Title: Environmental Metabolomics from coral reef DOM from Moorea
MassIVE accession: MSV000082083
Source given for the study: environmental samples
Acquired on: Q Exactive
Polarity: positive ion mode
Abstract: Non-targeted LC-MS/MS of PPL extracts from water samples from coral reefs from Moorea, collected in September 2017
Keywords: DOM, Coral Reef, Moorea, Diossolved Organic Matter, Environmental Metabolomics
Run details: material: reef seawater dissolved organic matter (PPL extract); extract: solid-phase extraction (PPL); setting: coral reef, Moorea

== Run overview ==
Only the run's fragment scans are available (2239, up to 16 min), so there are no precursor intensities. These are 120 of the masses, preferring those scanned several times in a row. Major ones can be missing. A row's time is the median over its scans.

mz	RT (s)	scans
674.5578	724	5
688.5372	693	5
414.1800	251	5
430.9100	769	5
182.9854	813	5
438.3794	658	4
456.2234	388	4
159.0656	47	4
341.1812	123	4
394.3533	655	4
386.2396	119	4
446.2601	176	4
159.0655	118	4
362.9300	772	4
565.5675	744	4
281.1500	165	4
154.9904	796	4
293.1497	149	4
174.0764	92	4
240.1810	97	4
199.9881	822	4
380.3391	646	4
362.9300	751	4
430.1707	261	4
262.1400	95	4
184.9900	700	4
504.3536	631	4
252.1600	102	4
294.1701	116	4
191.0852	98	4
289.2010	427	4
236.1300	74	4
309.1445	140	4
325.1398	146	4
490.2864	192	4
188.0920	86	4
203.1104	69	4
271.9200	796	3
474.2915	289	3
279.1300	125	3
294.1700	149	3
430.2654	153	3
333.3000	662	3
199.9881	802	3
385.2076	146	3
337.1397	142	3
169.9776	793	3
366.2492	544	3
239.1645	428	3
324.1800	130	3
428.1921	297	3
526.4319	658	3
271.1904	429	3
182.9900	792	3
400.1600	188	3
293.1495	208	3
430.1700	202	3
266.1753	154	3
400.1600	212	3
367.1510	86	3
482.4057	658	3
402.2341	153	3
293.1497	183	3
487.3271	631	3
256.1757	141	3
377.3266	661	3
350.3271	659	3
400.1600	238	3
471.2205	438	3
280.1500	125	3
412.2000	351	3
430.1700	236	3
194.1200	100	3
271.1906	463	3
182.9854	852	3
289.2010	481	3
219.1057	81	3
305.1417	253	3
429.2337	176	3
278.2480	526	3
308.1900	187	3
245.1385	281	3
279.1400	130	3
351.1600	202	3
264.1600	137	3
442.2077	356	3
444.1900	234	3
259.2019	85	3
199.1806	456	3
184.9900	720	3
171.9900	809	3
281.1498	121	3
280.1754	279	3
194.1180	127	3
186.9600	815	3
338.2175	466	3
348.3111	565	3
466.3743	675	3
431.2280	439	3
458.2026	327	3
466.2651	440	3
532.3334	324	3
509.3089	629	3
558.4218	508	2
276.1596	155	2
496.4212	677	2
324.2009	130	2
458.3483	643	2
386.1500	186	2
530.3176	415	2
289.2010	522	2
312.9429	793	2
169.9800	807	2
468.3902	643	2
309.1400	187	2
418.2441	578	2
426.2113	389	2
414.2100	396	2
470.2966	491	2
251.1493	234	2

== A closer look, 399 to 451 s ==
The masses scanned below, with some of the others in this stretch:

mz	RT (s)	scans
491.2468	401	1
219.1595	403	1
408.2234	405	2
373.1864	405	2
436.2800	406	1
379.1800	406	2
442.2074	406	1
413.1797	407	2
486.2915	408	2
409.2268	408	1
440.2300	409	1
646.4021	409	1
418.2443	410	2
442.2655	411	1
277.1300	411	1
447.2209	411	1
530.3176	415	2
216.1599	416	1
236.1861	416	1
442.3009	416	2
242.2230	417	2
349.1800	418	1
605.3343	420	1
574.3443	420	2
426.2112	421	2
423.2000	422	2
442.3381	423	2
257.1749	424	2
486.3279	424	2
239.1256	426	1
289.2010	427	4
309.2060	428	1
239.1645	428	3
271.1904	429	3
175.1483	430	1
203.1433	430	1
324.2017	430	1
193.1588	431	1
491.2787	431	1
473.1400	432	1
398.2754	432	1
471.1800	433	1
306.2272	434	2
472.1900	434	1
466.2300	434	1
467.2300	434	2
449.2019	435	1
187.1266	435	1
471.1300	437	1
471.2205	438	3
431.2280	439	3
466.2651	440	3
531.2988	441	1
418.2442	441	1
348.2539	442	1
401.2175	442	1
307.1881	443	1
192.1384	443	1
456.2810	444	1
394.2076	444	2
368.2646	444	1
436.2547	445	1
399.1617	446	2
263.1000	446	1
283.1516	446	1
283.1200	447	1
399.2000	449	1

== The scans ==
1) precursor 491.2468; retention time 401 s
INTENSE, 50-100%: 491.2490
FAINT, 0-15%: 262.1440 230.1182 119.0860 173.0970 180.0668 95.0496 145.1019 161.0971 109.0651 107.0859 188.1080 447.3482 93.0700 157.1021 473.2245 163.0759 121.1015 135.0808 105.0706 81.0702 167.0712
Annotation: C21H40NaO11+; most likely C21H40O11 as [M+Na]+. No structure assigned. This ion alone may not settle the call. Estimated probability 0.89.
Fragment ions: 81.0702 = C6H9+ | 93.0700 = C7H9+ | 95.0496 = C6H7O+ | 105.0706 = C8H9+ | 107.0859 = C8H11+ | 109.0651 = C7H9O+ | 119.0860 = C9H11+ | 121.1015 = C9H13+ | 135.0808 = C9H11O+ | 145.1019 = C11H13+ | 157.1021 = C12H13+ | 161.0971 = C11H13O+ | 163.0759 = C10H11O2+ | 167.0712 = C9H11O3+ | 173.0970 = C12H13O+ | 491.2490 = C21H40NaO11+ (precursor)

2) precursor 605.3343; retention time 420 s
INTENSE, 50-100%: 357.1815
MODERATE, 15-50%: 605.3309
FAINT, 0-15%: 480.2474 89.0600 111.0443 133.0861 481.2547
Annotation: C34H45N4O6+; most likely C34H44N4O6 as [M+H]+. No structure assigned. Estimated probability 0.76. Class: Tetrapyrroles and derivatives.
Fragment ions: 111.0443 = C6H7O2+ | 357.1815 = C20H25N2O4+ | 605.3309 = C34H45N4O6+ (precursor)

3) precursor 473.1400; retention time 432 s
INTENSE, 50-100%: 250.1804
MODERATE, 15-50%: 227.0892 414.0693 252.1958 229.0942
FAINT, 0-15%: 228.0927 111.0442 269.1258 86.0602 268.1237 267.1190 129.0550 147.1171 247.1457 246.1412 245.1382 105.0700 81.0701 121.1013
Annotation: Small ions: 147.1171 C11H15+, 129.0550 C6H9O3+, 111.0442 C6H7O2+, 86.0602 C4H8NO+.

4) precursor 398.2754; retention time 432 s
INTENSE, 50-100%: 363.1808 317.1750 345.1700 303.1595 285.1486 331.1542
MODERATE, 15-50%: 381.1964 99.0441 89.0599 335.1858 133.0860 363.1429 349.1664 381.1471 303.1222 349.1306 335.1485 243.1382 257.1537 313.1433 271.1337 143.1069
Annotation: Composition C18H40NO8+; not identified further. This scan alone may not settle the call. Some main peaks are unassigned, so the spectrum may be mixed.

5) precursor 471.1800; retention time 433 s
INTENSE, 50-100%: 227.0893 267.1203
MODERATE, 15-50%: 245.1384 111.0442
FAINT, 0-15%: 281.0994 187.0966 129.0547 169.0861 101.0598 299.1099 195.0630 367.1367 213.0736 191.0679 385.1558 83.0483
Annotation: Small ions: 129.0547 C6H9O3+, 111.0442 C6H7O2+, 101.0598 C5H9O2+.

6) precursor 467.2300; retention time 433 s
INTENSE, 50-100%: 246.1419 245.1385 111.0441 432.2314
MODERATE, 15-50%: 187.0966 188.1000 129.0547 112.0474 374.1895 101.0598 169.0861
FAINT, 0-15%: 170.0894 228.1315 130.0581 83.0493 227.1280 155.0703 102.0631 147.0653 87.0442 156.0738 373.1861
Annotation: Small ions: 155.0703 C8H11O3+, 147.0653 C6H11O4+, 129.0547 C6H9O3+, 111.0441 C6H7O2+, 101.0598 C5H9O2+, 87.0442 C4H7O2+, 83.0493 C5H7O+.

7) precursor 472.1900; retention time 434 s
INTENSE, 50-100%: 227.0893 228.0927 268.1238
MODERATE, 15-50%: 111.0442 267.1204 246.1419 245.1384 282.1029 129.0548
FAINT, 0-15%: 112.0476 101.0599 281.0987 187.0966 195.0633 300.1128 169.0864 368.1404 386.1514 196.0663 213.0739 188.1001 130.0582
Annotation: Tentative composition C22H31O11+. The selected precursor is its M+1 isotope peak.

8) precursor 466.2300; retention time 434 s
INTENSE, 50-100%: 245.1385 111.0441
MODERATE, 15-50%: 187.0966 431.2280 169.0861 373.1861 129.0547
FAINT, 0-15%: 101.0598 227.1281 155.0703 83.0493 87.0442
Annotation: Tentative composition C20H36NO11+. Estimated probability 0.68.
Fragment ions: 83.0493 = C5H7O+ | 87.0442 = C4H7O2+ | 101.0598 = C5H9O2+ | 111.0441 = C6H7O2+ | 129.0547 = C6H9O3+ | 155.0703 = C8H11O3+ | 169.0861 = C9H13O3+ | 187.0966 = C9H15O4+ | 227.1281 = C12H19O4+ | 245.1385 = C12H21O5+ | 373.1861 = C18H29O8+ loss of C2H7NO3
Chance of each structure for C20H32O11 [M+NH4]+: CC(O)CC(=O)OC(C)CC(=O)OC(C)CC(=O)OC(C)CC(=O)OC(C)CC(=O)O (0.36) | none of these (0.64)

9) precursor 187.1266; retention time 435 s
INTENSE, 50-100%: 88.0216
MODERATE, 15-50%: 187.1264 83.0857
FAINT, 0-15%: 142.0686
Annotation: Likely 3-cyclohexyl-1,1-dimethylthiourea, CN(C)C(=S)NC1CCCCC1 (C9H18N2S, [M+H]+). Estimated probability 0.76.
Fragment ions: 83.0857 = C6H11+ | 88.0216 = C3H6NS+ loss of C6H13N | 142.0686 = C7H12NS+ loss of C2H7N | 187.1264 = C9H19N2S+ (precursor)
Chance of each structure for C9H18N2S [M+H]+: 3-cyclohexyl-1,1-dimethylthiourea, CN(C)C(=S)NC1CCCCC1 (0.76) | none of these (0.24)

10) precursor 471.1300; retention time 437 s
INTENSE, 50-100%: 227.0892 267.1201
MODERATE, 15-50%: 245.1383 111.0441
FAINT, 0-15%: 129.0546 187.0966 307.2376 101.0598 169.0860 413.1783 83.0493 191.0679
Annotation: Candidate ion formulas, none certain: C22H25ClN2NaO6+, score 0.09. Small ions: 129.0546 C6H9O3+, 111.0441 C6H7O2+, 101.0598 C5H9O2+.

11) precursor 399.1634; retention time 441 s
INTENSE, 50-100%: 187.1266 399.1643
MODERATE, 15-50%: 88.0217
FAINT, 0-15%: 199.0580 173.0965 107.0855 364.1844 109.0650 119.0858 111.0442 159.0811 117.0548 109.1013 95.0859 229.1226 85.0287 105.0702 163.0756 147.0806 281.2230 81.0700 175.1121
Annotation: Composition C17H28NaO9+; not identified further. This scan alone may not settle the call. Some main peaks are unassigned, so the spectrum may be mixed.

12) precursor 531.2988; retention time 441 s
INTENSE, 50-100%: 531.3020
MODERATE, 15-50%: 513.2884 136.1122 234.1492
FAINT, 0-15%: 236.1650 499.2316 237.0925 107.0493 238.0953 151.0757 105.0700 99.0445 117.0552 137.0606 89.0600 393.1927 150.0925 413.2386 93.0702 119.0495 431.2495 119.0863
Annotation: Candidate ion formulas, none certain: C30H44ClN2O4+, score 0.19. Losses from the precursor: H2O to 513.2884. Small ions: 151.0757 C9H11O2+, 136.1122 C9H14N+, 117.0552 C5H9O3+, 107.0493 C7H7O+, 105.0700 C8H9+, 99.0445 C5H7O2+, 93.0702 C7H9+, 89.0600 C4H9O2+. Commonly read as 89.0600 (polyethylene glycol unit), though other structures fit.

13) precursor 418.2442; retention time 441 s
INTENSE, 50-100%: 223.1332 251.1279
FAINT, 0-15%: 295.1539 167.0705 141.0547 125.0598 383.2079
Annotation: C20H36NO8+; most likely C20H32O8 as [M+NH4]+. No structure assigned. Estimated probability 0.88.
Fragment ions: 125.0598 = C7H9O2+ | 141.0547 = C7H9O3+ | 167.0705 = C9H11O3+ | 223.1332 = C13H19O3+ | 383.2079 = C20H31O7+ loss of H2O + NH3

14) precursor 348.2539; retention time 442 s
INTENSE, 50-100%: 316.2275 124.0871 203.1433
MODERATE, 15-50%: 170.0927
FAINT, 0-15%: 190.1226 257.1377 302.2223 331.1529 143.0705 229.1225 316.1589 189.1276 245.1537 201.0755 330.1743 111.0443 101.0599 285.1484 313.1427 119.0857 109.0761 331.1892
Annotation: Tentative composition C21H34NO3+. Estimated probability 0.82.
Fragment ions: 101.0599 = C5H9O2+ | 111.0443 = C6H7O2+ | 119.0857 = C9H11+ | 143.0705 = C7H11O3+ | 189.1276 = C13H17O+ | 190.1226 = C12H16NO+ | 203.1433 = C14H19O+ | 245.1537 = C16H21O2+ | 316.2275 = C20H30NO2+ loss of CH4O

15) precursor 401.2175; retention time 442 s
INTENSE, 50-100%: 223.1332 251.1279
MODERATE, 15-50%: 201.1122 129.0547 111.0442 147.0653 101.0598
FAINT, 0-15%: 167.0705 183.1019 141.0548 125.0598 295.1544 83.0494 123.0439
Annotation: Comes out with scan 13, and together they fit one molecule, C20H32O8, as [M+NH4]+ there and [M+H]+ here. [M+H]+ of C20H32O8; a weak lead is (AA-BD)2 cylic, O=C1CCCCC(=O)OCCCCOC(=O)CCCCC(=O)OCCCCO1 or something close to it. Estimated probability 0.55.
Fragment ions: 83.0494 = C5H7O+ | 101.0598 = C5H9O2+ | 111.0442 = C6H7O2+ | 123.0439 = C7H7O2+ | 125.0598 = C7H9O2+ | 129.0547 = C6H9O3+ | 141.0548 = C7H9O3+ | 147.0653 = C6H11O4+ | 167.0705 = C9H11O3+ | 183.1019 = C10H15O3+ | 201.1122 = C10H17O4+ | 223.1332 = C13H19O3+ | 251.1279 = C14H19O4+ | 295.1544 = C16H23O5+
Chance of each structure: (AA-BD)2 cylic, O=C1CCCCC(=O)OCCCCOC(=O)CCCCC(=O)OCCCCO1 as [M+H]+ (0.18) | (AA-BD)2 linear, O=C(O)CCCCC(=O)OCCCCOC(=O)CCCCC(=O)OCCCCO as [M+H-H2O]+ (0.03) | none of these (0.79)

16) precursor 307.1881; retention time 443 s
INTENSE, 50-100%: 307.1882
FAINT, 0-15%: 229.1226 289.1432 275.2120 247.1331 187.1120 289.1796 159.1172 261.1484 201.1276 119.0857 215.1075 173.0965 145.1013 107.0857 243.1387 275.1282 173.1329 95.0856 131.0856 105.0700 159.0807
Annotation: Composition C16H28NaO4+; not identified further. This ion alone may not settle the call. Estimated probability 0.97.
Fragment ions: 95.0856 = C7H11+ | 105.0700 = C8H9+ | 107.0857 = C8H11+ | 119.0857 = C9H11+ | 131.0856 = C10H11+ | 145.1013 = C11H13+ | 159.0807 = C11H11O+ | 159.1172 = C12H15+ | 173.1329 = C13H17+ | 187.1120 = C13H15O+ | 201.1276 = C14H17O+ | 307.1882 = C16H28NaO4+ (precursor)

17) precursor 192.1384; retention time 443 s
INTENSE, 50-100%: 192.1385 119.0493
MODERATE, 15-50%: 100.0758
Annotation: Tentatively DEET, CCN(CC)C(=O)c1cccc(C)c1 (C12H17NO, [M+H]+). Estimated probability 0.52. Class: Benzene and substituted derivatives.
Fragment ions: 100.0758 = C5H10NO+ loss of C7H8 | 119.0493 = C8H7O+ loss of C4H11N | 192.1385 = C12H18NO+ (precursor)
Chance of each structure for C12H17NO [M+H]+: DEET, CCN(CC)C(=O)c1cccc(C)c1 (0.52) | none of these (0.48)

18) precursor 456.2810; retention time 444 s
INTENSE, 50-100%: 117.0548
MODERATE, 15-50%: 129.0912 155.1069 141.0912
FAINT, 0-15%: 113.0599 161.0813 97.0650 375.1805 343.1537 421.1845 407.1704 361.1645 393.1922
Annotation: Tentative composition C20H42NO10+. Estimated probability 0.52.
Fragment ions: 97.0650 = C6H9O+ | 113.0599 = C6H9O2+ | 117.0548 = C5H9O3+ | 129.0912 = C7H13O2+ | 141.0912 = C8H13O2+ | 155.1069 = C9H15O2+ | 161.0813 = C7H13O4+

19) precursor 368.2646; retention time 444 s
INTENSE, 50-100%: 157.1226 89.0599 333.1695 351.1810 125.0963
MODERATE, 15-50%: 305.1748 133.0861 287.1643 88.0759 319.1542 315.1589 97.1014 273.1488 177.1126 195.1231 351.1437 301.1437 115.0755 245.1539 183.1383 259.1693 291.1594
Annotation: Composition C17H38NO7+; not identified further.

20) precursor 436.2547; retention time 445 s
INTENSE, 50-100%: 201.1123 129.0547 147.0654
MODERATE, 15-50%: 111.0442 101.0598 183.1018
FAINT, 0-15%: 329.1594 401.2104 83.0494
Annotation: Likely (AA-BD)2 linear, O=C(O)CCCCC(=O)OCCCCOC(=O)CCCCC(=O)OCCCCO (C20H34O9, [M+NH4]+). Estimated probability 0.81. Class: Hydroxy acids and derivatives.
Fragment ions: 83.0494 = C5H7O+ | 101.0598 = C5H9O2+ | 111.0442 = C6H7O2+ | 129.0547 = C6H9O3+ | 147.0654 = C6H11O4+ | 183.1018 = C10H15O3+ | 201.1123 = C10H17O4+
Chance of each structure for C20H34O9 [M+NH4]+: (AA-BD)2 linear, O=C(O)CCCCC(=O)OCCCCOC(=O)CCCCC(=O)OCCCCO (0.81) | none of these (0.19)

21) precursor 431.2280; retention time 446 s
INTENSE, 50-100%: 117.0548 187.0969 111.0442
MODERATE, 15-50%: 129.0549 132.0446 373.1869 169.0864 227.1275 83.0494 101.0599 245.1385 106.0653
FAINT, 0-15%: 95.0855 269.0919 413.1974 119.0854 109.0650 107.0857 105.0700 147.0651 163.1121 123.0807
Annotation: Tentative composition C21H35O9+. May be an in-source fragment. Estimated probability 0.71.
Fragment ions: 83.0494 = C5H7O+ | 95.0855 = C7H11+ | 101.0599 = C5H9O2+ | 105.0700 = C8H9+ | 107.0857 = C8H11+ | 109.0650 = C7H9O+ | 111.0442 = C6H7O2+ | 117.0548 = C5H9O3+ | 119.0854 = C9H11+ | 123.0807 = C8H11O+ | 129.0549 = C6H9O3+ | 147.0651 = C6H11O4+ | 163.1121 = C11H15O+ | 169.0864 = C9H13O3+ | 187.0969 = C9H15O4+ | 227.1275 = C12H19O4+ | 245.1385 = C12H21O5+ | 373.1869 = C18H29O8+ loss of C3H6O

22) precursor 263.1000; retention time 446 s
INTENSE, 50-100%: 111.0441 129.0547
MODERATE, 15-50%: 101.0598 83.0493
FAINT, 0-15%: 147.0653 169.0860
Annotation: Small ions: 147.0653 C6H11O4+, 129.0547 C6H9O3+, 111.0441 C6H7O2+, 101.0598 C5H9O2+, 83.0493 C5H7O+.

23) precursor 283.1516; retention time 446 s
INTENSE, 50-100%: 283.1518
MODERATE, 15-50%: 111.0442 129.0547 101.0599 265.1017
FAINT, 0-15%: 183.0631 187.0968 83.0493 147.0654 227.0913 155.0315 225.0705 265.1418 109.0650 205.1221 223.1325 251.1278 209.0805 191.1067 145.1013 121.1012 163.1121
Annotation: Candidate ion formulas, none certain: C13H24NaO5+, score 0.29. Losses from the precursor: H2O to 265.1418. Small ions: 147.0654 C6H11O4+, 145.1013 C11H13+, 129.0547 C6H9O3+, 121.1012 C9H13+, 101.0599 C5H9O2+, 83.0493 C5H7O+.

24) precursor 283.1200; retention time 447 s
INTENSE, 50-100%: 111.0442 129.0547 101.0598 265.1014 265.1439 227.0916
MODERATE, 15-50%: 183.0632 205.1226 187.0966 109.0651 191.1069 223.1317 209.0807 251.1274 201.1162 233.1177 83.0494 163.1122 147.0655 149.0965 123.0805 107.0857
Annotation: Small ions: 163.1122 C11H15O+, 149.0965 C10H13O+, 147.0655 C6H11O4+, 123.0805 C8H11O+, 111.0442 C6H7O2+, 109.0651 C7H9O+, 107.0857 C8H11+, 101.0598 C5H9O2+, 83.0494 C5H7O+.

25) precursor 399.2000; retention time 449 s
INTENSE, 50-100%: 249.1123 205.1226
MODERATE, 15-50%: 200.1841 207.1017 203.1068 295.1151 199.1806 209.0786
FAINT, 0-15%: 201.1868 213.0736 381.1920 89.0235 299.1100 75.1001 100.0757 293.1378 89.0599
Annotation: Small ions: 100.0757 C5H10NO+, 89.0235 C3H5O3+.

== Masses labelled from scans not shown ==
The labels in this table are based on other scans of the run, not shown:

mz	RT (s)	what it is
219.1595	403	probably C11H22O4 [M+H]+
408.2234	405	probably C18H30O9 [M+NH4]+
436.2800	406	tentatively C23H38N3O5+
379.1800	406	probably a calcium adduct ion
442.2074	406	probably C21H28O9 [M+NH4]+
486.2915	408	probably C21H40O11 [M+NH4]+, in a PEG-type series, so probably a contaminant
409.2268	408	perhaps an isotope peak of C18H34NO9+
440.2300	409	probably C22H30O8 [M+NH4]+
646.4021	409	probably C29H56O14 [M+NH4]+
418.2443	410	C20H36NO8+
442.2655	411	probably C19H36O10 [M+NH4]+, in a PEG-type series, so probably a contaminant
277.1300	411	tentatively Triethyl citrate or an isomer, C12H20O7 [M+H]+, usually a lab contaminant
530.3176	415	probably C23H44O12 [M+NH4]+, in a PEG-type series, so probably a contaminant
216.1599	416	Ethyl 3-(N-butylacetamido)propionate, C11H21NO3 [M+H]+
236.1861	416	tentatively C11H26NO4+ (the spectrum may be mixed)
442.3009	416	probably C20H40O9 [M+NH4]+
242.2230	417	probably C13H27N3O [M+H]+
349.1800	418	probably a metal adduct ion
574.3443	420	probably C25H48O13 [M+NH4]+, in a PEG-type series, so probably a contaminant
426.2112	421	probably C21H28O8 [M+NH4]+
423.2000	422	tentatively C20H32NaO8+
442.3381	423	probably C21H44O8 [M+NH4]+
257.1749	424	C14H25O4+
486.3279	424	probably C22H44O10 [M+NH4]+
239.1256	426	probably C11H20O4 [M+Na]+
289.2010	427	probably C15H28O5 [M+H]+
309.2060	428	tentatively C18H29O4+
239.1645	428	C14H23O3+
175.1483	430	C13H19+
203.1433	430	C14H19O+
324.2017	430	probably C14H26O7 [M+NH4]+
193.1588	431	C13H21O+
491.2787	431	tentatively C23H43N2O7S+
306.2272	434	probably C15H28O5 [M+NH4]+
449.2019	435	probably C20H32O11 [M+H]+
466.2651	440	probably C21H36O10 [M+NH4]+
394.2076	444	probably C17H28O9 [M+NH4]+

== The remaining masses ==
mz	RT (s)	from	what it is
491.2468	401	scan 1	probably C21H40O11 [M+Na]+
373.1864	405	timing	probably [M+H-H2O]+ of the molecule that gives 408.2234 (C18H30O9)
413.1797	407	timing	probably [M+Na]+ of the molecule that gives 408.2234 (C18H30O9)
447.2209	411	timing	probably [M+Na]+ of the molecule that gives 442.2655 (C19H36O10), in a PEG-type series, so probably a contaminant
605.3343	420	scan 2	probably C34H44N4O6 [M+H]+
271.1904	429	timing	probably [M+H-H2O]+ of the molecule that gives 289.2010 (C15H28O5)
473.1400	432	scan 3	unknown
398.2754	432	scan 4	probably C18H40NO8+ (the spectrum may be mixed)
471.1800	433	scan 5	unknown
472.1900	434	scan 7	perhaps an isotope peak of C22H31O11+
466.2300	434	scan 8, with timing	probably [M+NH4]+ of the molecule that gives 449.2019 (C20H32O11)
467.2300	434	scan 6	unknown
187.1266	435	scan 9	likely 3-cyclohexyl-1,1-dimethylthiourea, C9H18N2S [M+H]+
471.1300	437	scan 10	unknown
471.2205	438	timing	probably [M+Na]+ of the molecule that gives 466.2651 (C21H36O10)
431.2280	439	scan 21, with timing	probably [M+H-H2O]+ of the molecule that gives 466.2651 (C21H36O10)
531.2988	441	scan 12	unknown
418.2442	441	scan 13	probably C20H32O8 [M+NH4]+
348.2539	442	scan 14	tentatively C21H34NO3+
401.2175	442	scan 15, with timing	tentatively (AA-BD)2 cylic or an isomer, C20H32O8 [M+H]+, usually a lab contaminant, though it may just be [M+H-H2O]+ of the molecule that gives 436.2547 (likely (AA-BD)2 linear), usually a lab contaminant
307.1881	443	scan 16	probably C16H28NaO4+
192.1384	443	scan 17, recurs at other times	tentatively DEET, C12H17NO [M+H]+ (perhaps background, or a peak's tail)
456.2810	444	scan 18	tentatively C20H42NO10+
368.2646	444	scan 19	probably C17H38NO7+
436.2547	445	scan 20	likely (AA-BD)2 linear, C20H34O9 [M+NH4]+, usually a lab contaminant
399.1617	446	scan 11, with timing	probably [M+Na]+ of the molecule that gives 394.2076 (C17H28O9)
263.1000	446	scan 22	unknown
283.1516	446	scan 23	unknown
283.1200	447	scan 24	unknown
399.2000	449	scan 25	unknown

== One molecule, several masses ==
- At 405 s, 3 masses probably come from one molecule, C18H30O9: 408.2234 [M+NH4]+, 413.1797 [M+Na]+ and 373.1864 [M+H-H2O]+.
- At 411 s, 2 masses probably come from one molecule, C19H36O10, in a PEG-type series, so probably a contaminant: 442.2655 [M+NH4]+ and 447.2209 [M+Na]+.
- At 427 s, 2 masses probably come from one molecule, C15H28O5: 289.2010 [M+H]+ and 271.1904 [M+H-H2O]+.
- At 435 s, 2 masses probably come from one molecule, C20H32O11: 449.2019 [M+H]+ and 466.2300 [M+NH4]+.
- At 440 s, 3 masses probably come from one molecule, C21H36O10: 466.2651 [M+NH4]+, 471.2205 [M+Na]+ and 431.2280 [M+H-H2O]+.
- At 444 s, 2 masses probably come from one molecule, C17H28O9: 394.2076 [M+NH4]+ and 399.1617 [M+Na]+.